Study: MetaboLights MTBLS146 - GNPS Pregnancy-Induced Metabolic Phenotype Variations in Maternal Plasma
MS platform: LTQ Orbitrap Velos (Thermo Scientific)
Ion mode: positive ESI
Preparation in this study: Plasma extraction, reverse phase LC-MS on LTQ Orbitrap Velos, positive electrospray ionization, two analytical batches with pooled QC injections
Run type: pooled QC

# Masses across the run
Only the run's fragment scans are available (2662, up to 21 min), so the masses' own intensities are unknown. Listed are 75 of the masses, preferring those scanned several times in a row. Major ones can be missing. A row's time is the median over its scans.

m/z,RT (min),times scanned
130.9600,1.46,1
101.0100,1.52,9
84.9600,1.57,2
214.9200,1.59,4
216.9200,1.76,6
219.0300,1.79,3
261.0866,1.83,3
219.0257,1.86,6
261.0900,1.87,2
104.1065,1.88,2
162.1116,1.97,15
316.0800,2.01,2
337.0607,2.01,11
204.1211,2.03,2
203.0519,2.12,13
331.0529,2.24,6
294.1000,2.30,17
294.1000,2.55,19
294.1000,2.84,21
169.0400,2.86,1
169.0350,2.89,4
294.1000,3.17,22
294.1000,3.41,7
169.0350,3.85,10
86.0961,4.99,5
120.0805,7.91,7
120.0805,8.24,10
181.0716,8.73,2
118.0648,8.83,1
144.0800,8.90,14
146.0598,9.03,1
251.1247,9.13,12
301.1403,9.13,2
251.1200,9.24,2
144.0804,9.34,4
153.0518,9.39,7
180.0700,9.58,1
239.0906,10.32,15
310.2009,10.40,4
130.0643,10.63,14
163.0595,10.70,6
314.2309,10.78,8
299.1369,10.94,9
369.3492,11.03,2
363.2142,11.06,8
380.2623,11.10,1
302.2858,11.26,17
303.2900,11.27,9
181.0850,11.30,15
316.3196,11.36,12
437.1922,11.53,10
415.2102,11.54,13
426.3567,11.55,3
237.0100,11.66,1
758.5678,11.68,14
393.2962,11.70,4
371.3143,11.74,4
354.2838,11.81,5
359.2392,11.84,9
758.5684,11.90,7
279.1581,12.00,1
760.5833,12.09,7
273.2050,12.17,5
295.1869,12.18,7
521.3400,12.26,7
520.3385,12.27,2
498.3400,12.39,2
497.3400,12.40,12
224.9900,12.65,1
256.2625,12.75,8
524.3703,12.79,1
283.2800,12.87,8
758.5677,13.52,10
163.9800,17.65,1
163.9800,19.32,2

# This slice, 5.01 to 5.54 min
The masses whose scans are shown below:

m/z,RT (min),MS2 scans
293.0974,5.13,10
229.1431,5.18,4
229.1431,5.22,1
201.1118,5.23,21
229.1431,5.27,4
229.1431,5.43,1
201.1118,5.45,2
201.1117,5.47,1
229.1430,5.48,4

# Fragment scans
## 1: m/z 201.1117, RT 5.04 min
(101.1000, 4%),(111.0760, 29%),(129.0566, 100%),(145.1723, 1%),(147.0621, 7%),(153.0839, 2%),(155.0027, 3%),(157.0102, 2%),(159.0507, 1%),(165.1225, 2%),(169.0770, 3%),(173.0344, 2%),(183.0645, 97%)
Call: Ion formula probably C10H17O4+. This scan alone may not settle the call. Some main peaks are unassigned, so the spectrum may be mixed.

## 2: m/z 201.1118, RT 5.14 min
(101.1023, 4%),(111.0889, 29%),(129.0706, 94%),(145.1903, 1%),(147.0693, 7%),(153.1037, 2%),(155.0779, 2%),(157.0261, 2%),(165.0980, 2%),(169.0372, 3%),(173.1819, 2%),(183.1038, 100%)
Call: Ion formula probably C10H17O4+. This scan alone may not settle the call.

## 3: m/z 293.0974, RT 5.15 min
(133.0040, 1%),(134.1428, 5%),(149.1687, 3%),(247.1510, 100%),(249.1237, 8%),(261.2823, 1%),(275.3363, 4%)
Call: Ion formula probably C10H17N2O8+. This ion alone may not settle the call. Some main peaks are unassigned, so the spectrum may be mixed.

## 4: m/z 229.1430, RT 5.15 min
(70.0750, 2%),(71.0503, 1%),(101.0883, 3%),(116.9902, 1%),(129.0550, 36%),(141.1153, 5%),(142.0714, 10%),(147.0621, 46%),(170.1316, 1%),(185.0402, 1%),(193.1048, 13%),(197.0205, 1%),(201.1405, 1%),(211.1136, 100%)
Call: Composition C12H21O4+; not identified further. This scan alone may not settle the call. Some main peaks are unassigned, so the spectrum may be mixed.

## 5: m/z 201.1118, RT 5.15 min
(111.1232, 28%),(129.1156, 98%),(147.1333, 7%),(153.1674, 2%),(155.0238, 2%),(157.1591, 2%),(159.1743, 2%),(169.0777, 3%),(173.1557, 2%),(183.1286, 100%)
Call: Ion formula probably C10H17O4+. This scan alone may not settle the call. Some main peaks are unassigned, so the spectrum may be mixed.

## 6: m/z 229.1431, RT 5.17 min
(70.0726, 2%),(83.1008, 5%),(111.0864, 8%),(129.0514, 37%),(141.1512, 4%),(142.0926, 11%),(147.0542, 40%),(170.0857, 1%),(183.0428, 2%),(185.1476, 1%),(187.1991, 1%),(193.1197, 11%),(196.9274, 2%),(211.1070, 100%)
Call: Composition C12H21O4+; not identified further. This scan alone may not settle the call. Some main peaks are unassigned, so the spectrum may be mixed.

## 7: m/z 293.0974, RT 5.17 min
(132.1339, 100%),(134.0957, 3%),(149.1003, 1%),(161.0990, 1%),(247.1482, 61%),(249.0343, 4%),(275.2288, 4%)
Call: Ion formula probably C10H17N2O8+. This ion alone may not settle the call. Some main peaks are unassigned, so the spectrum may be mixed.

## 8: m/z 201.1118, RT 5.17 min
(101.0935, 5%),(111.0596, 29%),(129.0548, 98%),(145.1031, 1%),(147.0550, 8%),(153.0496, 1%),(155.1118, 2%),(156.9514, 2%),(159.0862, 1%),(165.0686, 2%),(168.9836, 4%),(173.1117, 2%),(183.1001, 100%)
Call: Ion formula probably C10H17O4+. This scan alone may not settle the call. (p = 0.68).
Assigned peaks:
183.1001 C10H15O3+ (loss of H2O)
129.0548 C6H9O3+ (loss of C4H8O)

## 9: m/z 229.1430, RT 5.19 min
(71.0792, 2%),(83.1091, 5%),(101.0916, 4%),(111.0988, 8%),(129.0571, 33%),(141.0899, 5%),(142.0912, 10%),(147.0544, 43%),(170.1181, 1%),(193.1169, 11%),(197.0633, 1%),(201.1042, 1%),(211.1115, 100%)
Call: Composition C12H21O4+; not identified further. This scan alone may not settle the call. Some main peaks are unassigned, so the spectrum may be mixed.

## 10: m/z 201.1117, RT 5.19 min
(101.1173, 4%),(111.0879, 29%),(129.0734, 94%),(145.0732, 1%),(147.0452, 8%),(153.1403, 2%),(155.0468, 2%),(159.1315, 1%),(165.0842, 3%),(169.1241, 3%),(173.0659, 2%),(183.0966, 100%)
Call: Ion formula probably C10H17O4+. This scan alone may not settle the call. Some main peaks are unassigned, so the spectrum may be mixed.

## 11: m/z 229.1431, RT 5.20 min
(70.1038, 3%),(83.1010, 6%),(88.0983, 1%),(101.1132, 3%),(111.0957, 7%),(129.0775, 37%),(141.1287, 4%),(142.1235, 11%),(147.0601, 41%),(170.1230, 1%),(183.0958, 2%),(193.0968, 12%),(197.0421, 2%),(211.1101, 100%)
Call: Composition C12H21O4+; not identified further. This scan alone may not settle the call. Some main peaks are unassigned, so the spectrum may be mixed.

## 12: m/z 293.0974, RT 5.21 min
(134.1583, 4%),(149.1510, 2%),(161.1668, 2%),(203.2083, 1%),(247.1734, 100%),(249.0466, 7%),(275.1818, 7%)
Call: Ion formula probably C10H17N2O8+. This ion alone may not settle the call. Some main peaks are unassigned, so the spectrum may be mixed.

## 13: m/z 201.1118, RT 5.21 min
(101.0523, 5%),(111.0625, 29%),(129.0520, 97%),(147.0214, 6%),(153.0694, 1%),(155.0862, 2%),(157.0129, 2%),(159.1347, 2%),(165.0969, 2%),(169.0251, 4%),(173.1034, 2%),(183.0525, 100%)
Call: Ion formula probably C10H17O4+. This scan alone may not settle the call. Some main peaks are unassigned, so the spectrum may be mixed.

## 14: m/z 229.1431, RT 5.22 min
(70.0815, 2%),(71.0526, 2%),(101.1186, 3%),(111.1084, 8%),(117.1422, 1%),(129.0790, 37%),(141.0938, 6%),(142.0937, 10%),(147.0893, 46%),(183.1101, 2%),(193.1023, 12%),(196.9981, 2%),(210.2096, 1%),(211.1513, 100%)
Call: Ion formula probably C12H21O4+. This scan alone may not settle the call. Some main peaks are unassigned, so the spectrum may be mixed.

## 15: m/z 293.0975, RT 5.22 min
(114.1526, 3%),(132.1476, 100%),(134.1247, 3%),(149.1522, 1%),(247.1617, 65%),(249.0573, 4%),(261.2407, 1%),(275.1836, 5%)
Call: Ion formula probably C10H17N2O8+. This ion alone may not settle the call. Some main peaks are unassigned, so the spectrum may be mixed.

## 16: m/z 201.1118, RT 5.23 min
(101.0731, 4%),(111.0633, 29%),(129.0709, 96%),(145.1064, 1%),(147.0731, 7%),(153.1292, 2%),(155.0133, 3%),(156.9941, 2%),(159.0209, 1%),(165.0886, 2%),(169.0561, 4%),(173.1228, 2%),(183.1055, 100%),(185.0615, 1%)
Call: Ion formula probably C10H17O4+. This scan alone may not settle the call. Some main peaks are unassigned, so the spectrum may be mixed.

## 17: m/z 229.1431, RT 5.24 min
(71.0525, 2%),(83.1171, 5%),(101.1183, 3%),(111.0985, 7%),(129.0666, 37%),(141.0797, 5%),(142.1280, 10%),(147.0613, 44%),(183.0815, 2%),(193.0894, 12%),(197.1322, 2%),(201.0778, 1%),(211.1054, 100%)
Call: Composition C12H21O4+; not identified further. This scan alone may not settle the call. Some main peaks are unassigned, so the spectrum may be mixed.

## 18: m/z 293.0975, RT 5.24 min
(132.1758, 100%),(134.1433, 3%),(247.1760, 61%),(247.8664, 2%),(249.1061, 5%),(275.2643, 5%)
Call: Ion formula probably C10H17N2O8+. This ion alone may not settle the call. Some main peaks are unassigned, so the spectrum may be mixed.

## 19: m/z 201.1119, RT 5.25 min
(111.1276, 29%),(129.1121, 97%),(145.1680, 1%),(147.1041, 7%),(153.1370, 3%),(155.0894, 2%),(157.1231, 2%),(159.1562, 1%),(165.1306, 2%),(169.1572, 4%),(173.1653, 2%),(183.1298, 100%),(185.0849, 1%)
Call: Ion formula probably C10H17O4+. This scan alone may not settle the call. Some main peaks are unassigned, so the spectrum may be mixed.

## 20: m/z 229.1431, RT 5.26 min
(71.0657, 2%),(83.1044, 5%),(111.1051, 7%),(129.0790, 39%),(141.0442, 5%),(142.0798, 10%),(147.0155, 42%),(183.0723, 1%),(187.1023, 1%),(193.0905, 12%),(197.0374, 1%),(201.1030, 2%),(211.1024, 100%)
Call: Composition C12H21O4+; not identified further. This scan alone may not settle the call. Some main peaks are unassigned, so the spectrum may be mixed.

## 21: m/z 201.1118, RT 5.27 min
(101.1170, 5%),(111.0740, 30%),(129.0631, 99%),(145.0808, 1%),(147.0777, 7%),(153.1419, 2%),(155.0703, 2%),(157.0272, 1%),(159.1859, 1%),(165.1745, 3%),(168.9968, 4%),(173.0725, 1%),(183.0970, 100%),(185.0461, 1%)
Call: Ion formula probably C10H17O4+. This scan alone may not settle the call. Some main peaks are unassigned, so the spectrum may be mixed.

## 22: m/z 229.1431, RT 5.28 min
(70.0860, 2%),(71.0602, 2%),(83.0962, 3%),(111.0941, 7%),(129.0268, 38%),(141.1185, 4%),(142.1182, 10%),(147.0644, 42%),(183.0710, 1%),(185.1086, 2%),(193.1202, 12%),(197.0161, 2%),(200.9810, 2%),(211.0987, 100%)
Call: Composition C12H21O4+; not identified further. This scan alone may not settle the call. Some main peaks are unassigned, so the spectrum may be mixed.

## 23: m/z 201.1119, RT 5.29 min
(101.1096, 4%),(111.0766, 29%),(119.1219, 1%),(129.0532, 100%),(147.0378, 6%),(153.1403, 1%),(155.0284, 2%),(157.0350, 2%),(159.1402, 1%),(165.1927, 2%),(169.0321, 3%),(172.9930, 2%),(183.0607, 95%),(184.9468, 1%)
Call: Ion formula probably C10H17O4+. This scan alone may not settle the call. Some main peaks are unassigned, so the spectrum may be mixed.

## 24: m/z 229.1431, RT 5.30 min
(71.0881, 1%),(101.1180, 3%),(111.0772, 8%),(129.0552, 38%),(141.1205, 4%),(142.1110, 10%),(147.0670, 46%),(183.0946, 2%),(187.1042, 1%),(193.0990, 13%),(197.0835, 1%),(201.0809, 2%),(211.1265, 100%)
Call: Ion formula probably C12H21O4+. This scan alone may not settle the call. Some main peaks are unassigned, so the spectrum may be mixed.

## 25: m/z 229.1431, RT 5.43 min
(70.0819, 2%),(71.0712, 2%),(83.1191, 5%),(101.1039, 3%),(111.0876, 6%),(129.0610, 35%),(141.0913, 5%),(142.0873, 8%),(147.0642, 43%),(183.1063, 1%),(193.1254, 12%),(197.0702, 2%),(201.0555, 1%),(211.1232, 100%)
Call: Composition C12H21O4+; not identified further. This scan alone may not settle the call. Some main peaks are unassigned, so the spectrum may be mixed.

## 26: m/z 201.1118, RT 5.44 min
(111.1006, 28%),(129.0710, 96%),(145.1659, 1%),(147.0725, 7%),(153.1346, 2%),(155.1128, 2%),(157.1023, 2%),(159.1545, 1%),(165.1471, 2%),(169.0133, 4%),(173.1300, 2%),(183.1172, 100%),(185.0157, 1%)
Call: Ion formula probably C10H17O4+. This scan alone may not settle the call.

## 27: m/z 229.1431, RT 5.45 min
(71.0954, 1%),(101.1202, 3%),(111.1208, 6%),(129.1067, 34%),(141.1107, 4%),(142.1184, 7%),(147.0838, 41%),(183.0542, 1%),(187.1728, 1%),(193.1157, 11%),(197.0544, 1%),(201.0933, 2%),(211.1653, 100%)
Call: Ion formula probably C12H21O4+. This scan alone may not settle the call. Some main peaks are unassigned, so the spectrum may be mixed.

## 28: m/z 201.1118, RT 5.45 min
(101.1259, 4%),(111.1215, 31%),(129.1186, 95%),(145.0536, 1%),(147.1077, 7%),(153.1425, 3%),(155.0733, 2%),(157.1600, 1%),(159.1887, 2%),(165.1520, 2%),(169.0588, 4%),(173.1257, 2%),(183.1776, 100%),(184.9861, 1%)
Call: Ion formula probably C10H17O4+. This scan alone may not settle the call. Some main peaks are unassigned, so the spectrum may be mixed.

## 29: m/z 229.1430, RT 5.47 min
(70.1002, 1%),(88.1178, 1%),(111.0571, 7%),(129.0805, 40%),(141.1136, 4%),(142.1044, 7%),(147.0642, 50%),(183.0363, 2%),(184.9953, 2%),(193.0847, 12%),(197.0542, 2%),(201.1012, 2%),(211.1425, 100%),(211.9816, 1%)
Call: Ion formula probably C12H21O4+. This scan alone may not settle the call. Some main peaks are unassigned, so the spectrum may be mixed.

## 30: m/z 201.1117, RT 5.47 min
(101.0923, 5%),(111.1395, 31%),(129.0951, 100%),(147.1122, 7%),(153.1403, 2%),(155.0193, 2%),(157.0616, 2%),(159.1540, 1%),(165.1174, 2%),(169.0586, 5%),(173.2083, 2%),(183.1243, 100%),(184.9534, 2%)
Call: Ion formula probably C10H17O4+. This scan alone may not settle the call. Some main peaks are unassigned, so the spectrum may be mixed.

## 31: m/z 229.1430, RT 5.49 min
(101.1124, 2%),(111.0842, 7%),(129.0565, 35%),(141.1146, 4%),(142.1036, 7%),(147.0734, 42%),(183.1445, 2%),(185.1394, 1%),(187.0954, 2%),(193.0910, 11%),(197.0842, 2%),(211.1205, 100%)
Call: Ion formula probably C12H21O4+. This scan alone may not settle the call. Some main peaks are unassigned, so the spectrum may be mixed.

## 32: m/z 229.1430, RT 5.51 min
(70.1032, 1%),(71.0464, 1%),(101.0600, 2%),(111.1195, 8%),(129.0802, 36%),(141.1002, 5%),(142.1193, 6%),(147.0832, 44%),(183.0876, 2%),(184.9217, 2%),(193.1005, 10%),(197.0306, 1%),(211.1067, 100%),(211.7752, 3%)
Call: Ion formula probably C12H21O4+. This scan alone may not settle the call. Some main peaks are unassigned, so the spectrum may be mixed.

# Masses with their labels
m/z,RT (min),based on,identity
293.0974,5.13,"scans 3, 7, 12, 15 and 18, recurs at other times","tentatively C10H17N2O8+ (the spectrum may be mixed) (perhaps background, or a peak's tail)"
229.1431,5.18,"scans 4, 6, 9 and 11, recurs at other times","probably C12H21O4+ (the spectrum may be mixed) (perhaps background, or a peak's tail)"
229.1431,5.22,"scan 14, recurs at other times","tentatively C12H21O4+ (the spectrum may be mixed) (perhaps background, or a peak's tail)"
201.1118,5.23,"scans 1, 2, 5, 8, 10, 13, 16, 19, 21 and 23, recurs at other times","tentatively C10H17O4+ (the spectrum may be mixed) (perhaps background, or a peak's tail)"
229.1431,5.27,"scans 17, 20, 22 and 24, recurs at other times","probably C12H21O4+ (the spectrum may be mixed) (perhaps background, or a peak's tail)"
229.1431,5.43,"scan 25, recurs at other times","probably C12H21O4+ (the spectrum may be mixed) (perhaps background, or a peak's tail)"
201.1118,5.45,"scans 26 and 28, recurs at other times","tentatively C10H17O4+ (perhaps background, or a peak's tail)"
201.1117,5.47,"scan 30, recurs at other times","tentatively C10H17O4+ (the spectrum may be mixed) (perhaps background, or a peak's tail)"
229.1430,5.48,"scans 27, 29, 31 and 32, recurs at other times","tentatively C12H21O4+ (the spectrum may be mixed) (perhaps background, or a peak's tail)"